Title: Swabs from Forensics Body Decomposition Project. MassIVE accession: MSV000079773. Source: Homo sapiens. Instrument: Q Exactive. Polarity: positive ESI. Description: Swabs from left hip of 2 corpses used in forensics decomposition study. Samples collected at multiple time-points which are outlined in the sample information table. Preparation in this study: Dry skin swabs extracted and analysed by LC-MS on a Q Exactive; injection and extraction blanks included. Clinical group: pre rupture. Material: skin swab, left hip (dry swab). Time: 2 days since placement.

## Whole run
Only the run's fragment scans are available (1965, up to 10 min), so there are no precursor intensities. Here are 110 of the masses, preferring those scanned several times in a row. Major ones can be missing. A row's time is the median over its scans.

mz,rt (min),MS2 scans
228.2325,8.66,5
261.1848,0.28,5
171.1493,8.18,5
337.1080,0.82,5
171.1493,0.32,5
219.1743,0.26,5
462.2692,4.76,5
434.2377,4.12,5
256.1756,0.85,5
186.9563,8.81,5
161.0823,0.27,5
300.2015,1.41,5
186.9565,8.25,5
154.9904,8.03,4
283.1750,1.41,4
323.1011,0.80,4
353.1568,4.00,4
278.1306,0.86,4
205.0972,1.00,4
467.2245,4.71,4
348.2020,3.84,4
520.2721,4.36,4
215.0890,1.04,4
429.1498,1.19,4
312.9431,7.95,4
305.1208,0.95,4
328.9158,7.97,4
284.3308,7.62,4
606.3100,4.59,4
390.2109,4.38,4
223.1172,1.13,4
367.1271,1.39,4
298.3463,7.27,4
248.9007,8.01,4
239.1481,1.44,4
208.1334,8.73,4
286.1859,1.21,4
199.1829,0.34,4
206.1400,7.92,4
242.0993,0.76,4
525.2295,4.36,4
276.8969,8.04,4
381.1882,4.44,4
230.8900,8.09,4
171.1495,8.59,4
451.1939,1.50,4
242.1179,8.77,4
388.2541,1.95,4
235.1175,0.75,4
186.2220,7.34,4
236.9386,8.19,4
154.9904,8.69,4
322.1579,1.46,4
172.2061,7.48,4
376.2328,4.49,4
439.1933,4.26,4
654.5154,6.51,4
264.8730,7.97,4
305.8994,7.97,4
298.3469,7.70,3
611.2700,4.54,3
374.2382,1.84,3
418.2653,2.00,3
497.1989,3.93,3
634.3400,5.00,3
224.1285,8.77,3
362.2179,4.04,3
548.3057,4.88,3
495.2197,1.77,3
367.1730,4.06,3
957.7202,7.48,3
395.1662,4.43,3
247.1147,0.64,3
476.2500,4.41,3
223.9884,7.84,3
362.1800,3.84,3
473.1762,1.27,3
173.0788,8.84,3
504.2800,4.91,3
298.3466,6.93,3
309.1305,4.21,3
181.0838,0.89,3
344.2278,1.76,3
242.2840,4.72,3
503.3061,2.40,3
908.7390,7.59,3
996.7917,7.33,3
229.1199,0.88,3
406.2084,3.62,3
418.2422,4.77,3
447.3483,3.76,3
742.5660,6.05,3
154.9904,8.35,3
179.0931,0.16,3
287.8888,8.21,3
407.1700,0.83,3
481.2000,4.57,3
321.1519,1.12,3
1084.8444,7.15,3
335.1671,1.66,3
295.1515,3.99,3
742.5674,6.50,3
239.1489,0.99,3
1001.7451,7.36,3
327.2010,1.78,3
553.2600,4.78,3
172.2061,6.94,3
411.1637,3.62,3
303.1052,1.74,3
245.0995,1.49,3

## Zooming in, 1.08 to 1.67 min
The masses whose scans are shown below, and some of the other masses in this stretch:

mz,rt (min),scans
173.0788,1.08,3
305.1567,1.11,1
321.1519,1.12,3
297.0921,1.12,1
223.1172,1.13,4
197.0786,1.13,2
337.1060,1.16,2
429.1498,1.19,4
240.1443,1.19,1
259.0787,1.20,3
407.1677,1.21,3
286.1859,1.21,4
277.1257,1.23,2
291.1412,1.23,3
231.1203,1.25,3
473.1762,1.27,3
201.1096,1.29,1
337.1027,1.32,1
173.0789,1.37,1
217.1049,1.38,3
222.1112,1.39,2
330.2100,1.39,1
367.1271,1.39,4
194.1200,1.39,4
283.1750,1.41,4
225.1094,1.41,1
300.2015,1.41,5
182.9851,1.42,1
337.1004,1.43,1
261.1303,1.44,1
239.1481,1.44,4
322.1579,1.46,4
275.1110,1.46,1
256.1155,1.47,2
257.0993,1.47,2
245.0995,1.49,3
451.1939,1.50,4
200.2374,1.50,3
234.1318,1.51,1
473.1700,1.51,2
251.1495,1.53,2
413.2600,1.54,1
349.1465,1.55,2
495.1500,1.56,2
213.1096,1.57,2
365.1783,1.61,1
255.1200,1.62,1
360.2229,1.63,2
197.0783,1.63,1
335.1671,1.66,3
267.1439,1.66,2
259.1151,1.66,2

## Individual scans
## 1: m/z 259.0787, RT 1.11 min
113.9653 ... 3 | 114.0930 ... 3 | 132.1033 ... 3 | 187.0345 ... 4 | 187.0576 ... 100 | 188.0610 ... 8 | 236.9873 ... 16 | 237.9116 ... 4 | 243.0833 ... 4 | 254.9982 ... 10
Candidate ion formulas, none certain: C15H15O2S+, score 0.23. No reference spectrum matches.

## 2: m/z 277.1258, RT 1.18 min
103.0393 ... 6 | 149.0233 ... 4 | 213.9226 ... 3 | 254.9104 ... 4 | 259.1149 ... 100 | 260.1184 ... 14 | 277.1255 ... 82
Likely formula C10H22O7 ([M+Na]+, ion C10H22NaO7+). Confidence 0.75.
Possible structures for C10H22O7 [M+Na]+ (probability): Dipentaerythritol, OCC(CO)(CO)COCC(CO)(CO)CO: 0.10; none of these: 0.90
Peak assignments: 277.1255 C10H22NaO7+ (precursor); 259.1149 C10H20NaO6+ (loss of H2O); 103.0393 C4H7O3+

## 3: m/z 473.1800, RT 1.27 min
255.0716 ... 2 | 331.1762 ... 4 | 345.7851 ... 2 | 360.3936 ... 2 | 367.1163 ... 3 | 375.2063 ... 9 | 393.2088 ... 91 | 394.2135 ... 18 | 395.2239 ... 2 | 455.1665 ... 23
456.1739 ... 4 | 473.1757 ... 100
Formula: undetermined. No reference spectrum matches.

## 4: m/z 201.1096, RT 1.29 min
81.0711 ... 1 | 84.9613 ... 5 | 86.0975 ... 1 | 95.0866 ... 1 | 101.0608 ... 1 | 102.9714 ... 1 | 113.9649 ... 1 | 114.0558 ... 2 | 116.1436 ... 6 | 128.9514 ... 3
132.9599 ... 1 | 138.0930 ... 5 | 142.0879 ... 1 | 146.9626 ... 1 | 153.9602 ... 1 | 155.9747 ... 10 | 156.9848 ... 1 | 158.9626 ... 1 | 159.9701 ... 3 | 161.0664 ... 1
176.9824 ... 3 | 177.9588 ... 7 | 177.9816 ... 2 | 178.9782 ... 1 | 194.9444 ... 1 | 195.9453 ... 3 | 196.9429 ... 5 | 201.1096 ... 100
Formula: undetermined. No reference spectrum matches.

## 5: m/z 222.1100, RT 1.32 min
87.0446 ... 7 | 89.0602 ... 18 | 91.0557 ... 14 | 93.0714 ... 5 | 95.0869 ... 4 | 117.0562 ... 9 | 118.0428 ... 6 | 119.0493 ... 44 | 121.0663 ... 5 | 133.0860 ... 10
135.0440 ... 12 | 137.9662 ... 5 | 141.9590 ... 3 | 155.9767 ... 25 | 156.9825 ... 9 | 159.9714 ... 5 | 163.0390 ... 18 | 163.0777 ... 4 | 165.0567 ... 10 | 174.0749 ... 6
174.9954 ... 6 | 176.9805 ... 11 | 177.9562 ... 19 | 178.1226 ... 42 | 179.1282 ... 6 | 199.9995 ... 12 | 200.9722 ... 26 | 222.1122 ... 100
Low-mass fragments fit 89.0602 C4H9O2+, 87.0446 C4H7O2+. Formula: undetermined. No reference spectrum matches.

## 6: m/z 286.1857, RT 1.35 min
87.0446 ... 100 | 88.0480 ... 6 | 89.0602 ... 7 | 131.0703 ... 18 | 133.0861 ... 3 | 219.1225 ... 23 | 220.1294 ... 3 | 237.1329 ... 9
Likely formula C11H24O7 ([M+NH4]+, ion C11H28NO7+). Confidence 0.71.
Possible structures for C11H24O7 [M+NH4]+ (probability): COC(O)COCCOCCOCCOCCO: 0.15; none of these: 0.85
Peak assignments: 237.1329 C10H21O6+; 219.1225 C10H19O5+; 131.0703 C6H11O3+; 89.0602 C4H9O2+; 87.0446 C4H7O2+

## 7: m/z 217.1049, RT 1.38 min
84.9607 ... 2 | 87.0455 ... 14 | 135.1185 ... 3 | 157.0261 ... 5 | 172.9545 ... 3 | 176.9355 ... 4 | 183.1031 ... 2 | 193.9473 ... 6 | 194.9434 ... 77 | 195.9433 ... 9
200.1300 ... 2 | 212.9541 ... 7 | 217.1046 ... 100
Likely inorganic or metal-containing ion. Confidence 0.80.

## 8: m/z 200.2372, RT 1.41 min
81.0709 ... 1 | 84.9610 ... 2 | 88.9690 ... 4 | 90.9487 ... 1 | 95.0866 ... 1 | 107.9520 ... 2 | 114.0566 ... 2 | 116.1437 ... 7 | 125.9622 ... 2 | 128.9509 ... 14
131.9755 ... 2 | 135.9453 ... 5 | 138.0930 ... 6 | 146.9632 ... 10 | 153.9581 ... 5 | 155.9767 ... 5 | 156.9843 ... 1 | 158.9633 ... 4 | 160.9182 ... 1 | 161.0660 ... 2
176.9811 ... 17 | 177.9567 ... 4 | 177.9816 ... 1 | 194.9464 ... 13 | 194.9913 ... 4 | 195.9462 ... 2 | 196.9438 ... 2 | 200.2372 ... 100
Likely inorganic or metal-containing ion. Confidence 0.80.

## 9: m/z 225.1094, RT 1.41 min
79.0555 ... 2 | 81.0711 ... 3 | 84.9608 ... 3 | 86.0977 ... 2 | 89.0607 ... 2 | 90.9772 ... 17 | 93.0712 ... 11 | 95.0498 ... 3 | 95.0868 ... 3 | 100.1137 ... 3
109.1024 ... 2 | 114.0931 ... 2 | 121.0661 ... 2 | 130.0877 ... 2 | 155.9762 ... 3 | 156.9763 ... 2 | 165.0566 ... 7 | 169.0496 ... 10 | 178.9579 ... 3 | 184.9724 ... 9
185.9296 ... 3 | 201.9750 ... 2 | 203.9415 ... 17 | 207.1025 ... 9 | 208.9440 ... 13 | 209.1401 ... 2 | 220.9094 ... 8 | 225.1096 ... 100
Low-mass fragments fit 89.0607 C4H9O2+. Formula: undetermined. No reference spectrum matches.

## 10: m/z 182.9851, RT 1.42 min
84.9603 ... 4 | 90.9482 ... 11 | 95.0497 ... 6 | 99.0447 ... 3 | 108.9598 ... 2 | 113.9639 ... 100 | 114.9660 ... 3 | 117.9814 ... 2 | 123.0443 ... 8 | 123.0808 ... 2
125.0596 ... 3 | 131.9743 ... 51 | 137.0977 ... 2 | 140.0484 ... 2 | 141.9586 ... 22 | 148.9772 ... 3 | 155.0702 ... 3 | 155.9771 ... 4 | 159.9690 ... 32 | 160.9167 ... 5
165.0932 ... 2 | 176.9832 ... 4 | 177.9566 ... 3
Likely inorganic or metal-containing ion. Confidence 0.80.

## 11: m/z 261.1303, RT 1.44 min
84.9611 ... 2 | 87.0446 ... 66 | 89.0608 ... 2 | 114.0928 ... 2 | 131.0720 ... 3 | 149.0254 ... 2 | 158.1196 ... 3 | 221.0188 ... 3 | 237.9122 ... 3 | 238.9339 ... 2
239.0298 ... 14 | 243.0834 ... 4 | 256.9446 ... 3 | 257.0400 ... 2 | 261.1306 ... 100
[M+Na]+ of C10H22O6; a weak lead is pentaethylene glycol, OCCOCCOCCOCCOCCO or something close to it. This ion alone may not settle the call. Confidence 0.54.
Peak assignments: 261.1306 C10H22NaO6+ (precursor); 87.0446 C4H7O2+

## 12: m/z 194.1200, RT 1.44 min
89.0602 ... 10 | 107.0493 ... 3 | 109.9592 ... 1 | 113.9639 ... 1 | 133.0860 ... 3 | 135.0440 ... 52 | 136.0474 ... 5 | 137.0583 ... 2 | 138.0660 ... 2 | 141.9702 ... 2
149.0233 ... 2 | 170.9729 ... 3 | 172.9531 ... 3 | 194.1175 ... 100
Low-mass fragments fit 89.0602 C4H9O2+. Formula: undetermined. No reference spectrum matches.

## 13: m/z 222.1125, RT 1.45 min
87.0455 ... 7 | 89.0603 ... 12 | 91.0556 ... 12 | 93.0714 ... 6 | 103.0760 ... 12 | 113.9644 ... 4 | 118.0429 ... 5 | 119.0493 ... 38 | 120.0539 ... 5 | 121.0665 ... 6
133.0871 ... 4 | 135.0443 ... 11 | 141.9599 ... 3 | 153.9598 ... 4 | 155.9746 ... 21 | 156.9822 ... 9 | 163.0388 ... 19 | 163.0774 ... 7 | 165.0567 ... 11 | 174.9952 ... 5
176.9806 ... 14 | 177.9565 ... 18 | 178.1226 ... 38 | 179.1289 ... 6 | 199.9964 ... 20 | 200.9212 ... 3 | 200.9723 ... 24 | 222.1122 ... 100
Composition C12H16NO3+; not identified further.

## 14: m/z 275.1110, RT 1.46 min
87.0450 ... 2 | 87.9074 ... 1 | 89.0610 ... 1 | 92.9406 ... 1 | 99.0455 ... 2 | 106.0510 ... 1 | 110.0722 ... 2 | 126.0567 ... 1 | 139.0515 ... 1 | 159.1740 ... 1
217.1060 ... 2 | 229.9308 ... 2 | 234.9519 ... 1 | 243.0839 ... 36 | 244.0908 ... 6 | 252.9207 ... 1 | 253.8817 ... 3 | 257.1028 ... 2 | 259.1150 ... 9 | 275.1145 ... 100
Candidate ion formulas, none certain: C16H19O2S+, score 0.56. The first would be C16H18O2S as [M+H]+. Under C16H19O2S+: fragment formulas: 243.0839 C15H15OS+, 217.1060 C14H17S+, 87.0450 C4H7O2+. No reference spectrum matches.

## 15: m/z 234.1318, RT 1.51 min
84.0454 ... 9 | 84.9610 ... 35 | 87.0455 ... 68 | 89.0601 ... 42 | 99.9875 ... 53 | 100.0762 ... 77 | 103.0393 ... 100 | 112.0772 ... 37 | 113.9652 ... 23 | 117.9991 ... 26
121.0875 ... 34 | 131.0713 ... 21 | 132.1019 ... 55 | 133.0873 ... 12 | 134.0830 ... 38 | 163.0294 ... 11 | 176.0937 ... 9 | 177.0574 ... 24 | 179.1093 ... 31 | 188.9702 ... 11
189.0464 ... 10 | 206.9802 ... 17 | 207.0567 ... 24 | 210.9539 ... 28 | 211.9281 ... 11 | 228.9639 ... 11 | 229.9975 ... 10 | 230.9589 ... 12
Formula: undetermined. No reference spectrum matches.

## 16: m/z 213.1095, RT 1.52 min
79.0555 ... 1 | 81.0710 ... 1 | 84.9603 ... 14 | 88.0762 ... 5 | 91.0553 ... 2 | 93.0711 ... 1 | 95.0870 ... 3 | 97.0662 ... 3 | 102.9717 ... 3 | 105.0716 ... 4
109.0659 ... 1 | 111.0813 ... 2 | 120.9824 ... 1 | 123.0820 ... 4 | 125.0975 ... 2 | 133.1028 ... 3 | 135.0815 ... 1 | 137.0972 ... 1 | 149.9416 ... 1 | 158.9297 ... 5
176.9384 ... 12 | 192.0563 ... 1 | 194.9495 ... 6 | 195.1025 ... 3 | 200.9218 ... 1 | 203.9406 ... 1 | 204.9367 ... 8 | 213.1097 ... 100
Formula: undetermined. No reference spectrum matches.

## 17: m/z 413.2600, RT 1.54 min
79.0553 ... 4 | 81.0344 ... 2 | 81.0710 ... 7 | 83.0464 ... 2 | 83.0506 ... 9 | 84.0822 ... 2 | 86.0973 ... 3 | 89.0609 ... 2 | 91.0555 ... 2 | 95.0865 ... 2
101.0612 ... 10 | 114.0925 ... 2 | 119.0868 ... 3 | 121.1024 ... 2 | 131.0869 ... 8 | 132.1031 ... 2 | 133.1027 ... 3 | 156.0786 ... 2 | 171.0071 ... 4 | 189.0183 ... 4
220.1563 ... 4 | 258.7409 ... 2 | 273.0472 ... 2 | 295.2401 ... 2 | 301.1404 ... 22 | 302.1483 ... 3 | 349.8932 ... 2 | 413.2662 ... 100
Low-mass fragments fit 95.0865 C7H11+, 86.0973 C5H12N+, 81.0344 C5H5O+. Formula: undetermined. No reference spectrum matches.

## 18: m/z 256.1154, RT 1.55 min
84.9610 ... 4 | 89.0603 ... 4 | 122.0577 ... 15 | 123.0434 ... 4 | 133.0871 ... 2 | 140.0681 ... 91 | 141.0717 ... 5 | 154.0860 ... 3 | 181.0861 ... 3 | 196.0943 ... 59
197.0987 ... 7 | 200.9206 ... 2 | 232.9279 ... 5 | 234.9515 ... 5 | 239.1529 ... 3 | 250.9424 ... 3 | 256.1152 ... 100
Ion formula probably C10H19NNaO5+. Confidence 0.65.
Peak assignments: 256.1152 C10H19NNaO5+ (precursor); 196.0943 C8H15NNaO3+ (loss of C2H4O2); 140.0681 C5H11NNaO2+; 123.0434 C7H7O2+; 122.0577 C5H9NNaO+; 89.0603 C4H9O2+

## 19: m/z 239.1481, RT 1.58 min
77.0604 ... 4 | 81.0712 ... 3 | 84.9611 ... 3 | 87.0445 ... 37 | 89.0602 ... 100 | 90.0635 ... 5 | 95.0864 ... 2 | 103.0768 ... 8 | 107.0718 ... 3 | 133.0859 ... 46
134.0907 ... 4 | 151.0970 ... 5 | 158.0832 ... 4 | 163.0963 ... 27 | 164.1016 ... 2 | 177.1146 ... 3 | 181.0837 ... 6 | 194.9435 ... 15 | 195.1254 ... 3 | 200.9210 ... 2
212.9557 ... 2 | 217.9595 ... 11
Elutes with scan 11, and the two masses fit one molecule, C10H22O6, as [M+Na]+ there and [M+H]+ here. [M+H]+ of C10H22O6; a weak lead is pentaethylene glycol, OCCOCCOCCOCCOCCO or something close to it. Confidence 0.58.
Possible structures for C10H22O6 [M+H]+ (probability): pentaethylene glycol, OCCOCCOCCOCCOCCO: 0.43; none of these: 0.57
Peak assignments: 163.0963 C7H15O4+ (loss of C3H8O2); 151.0970 C6H15O4+ (loss of C4H8O2); 89.0602 C4H9O2+; 87.0445 C4H7O2+; 77.0604 C3H9O2+

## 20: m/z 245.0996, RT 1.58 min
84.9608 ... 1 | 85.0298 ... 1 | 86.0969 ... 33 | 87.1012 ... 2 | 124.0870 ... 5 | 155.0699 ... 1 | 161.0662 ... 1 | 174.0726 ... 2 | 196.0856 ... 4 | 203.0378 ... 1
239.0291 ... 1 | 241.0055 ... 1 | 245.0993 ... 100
Low-mass fragments fit 124.0870 C6H10N3+, 86.0969 C5H12N+. Formula: undetermined. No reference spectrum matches.

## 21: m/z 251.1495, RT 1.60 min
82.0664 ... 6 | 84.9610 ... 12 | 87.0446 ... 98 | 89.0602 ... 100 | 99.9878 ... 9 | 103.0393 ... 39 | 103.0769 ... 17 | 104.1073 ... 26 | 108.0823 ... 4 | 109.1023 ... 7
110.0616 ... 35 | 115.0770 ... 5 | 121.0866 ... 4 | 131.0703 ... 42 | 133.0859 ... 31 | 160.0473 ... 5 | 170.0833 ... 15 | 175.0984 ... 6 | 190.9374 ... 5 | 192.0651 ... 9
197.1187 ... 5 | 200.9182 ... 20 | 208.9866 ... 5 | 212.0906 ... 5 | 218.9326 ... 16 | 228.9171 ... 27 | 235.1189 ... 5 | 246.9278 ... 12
Likely formula C11H22O6 ([M+H]+, ion C11H23O6+). A better scan would help confirm this. Confidence 0.76.
Peak assignments: 235.1189 C10H19O6+ (loss of CH4); 131.0703 C6H11O3+; 121.0866 C5H13O3+; 109.1023 C8H13+; 103.0393 C4H7O3+; 89.0602 C4H9O2+; 87.0446 C4H7O2+

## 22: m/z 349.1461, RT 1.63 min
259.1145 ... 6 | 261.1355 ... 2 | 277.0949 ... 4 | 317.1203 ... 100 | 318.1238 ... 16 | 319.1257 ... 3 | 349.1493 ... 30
Likely formula C13H26O9 ([M+Na]+, ion C13H26NaO9+). A better scan would help confirm this. Confidence 0.74.
Peak assignments: 349.1493 C13H26NaO9+ (precursor); 317.1203 C12H22NaO8+ (loss of CH4O); 259.1145 C10H20NaO6+ (loss of C3H6O3)

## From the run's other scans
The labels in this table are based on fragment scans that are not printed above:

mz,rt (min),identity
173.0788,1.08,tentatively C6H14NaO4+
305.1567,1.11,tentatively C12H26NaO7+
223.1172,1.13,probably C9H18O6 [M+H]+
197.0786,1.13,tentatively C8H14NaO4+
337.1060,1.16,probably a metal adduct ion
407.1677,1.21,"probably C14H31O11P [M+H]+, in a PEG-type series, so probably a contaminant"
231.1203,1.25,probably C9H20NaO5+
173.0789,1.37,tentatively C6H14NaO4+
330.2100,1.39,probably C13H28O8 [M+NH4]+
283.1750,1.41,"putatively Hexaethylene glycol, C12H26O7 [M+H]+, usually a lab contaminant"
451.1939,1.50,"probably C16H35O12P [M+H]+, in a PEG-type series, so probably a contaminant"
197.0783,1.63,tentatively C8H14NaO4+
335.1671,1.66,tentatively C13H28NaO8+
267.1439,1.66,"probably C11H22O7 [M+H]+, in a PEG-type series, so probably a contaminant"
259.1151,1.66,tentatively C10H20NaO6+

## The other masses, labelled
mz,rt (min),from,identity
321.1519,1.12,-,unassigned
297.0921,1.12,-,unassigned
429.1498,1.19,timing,"probably [M+Na]+ of the molecule that gives 407.1677 (C14H31O11P), in a PEG-type series, so probably a contaminant"
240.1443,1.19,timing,probably [M+NH4]+ of the molecule that gives 223.1172 (C9H18O6)
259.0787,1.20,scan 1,unassigned
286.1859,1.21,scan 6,probably C11H24O7 [M+NH4]+
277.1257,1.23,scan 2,probably C10H22O7 [M+Na]+
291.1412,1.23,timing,probably [M+Na]+ of the molecule that gives 286.1859 (C11H24O7)
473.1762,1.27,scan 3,unassigned
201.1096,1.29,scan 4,unassigned
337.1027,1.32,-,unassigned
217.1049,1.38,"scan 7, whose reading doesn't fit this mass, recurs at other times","unassigned (perhaps background, or a peak's tail)"
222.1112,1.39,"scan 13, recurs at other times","probably C12H16NO3+ (perhaps background, or a peak's tail)"
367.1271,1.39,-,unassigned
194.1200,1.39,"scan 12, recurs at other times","unassigned (perhaps background, or a peak's tail)"
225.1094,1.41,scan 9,unassigned
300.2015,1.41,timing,"probably [M+NH4]+ of the molecule that gives 283.1750 (putatively Hexaethylene glycol), usually a lab contaminant"
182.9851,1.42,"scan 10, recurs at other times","probably an inorganic or metal-containing ion (perhaps background, or a peak's tail)"
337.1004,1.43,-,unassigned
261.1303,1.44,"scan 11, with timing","probably [M+Na]+ of the molecule that gives 239.1481 (tentatively pentaethylene glycol or an isomer), usually a lab contaminant"
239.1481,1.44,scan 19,"tentatively pentaethylene glycol or an isomer, C10H22O6 [M+H]+, usually a lab contaminant"
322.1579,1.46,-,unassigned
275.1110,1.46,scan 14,unassigned
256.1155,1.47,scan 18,tentatively C10H19NNaO5+
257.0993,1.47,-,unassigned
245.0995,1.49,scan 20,unassigned
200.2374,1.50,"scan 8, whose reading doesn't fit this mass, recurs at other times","unassigned (perhaps background, or a peak's tail)"
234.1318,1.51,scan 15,unassigned
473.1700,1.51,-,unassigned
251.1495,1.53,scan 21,probably C11H22O6 [M+H]+
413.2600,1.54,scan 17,unassigned
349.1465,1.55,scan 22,probably C13H26O9 [M+Na]+
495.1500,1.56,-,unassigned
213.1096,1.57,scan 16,unassigned
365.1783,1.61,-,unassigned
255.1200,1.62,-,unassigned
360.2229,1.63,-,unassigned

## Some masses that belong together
- At 1.13 min, 2 masses probably come from one molecule, C9H18O6: 223.1172 [M+H]+ and 240.1443 [M+NH4]+.
- At 1.21 min, 2 masses probably come from one molecule, C14H31O11P, in a PEG-type series, so probably a contaminant: 407.1677 [M+H]+ and 429.1498 [M+Na]+.
- At 1.21 min, 2 masses probably come from one molecule, C11H24O7: 286.1859 [M+NH4]+ and 291.1412 [M+Na]+.
- At 1.41 min, 2 masses probably come from one molecule, putatively Hexaethylene glycol (C12H26O7), usually a lab contaminant: 283.1750 [M+H]+ and 300.2015 [M+NH4]+.
- At 1.44 min, 2 masses probably come from one molecule, tentatively pentaethylene glycol or an isomer (C10H22O6), usually a lab contaminant: 239.1481 [M+H]+ and 261.1303 [M+Na]+.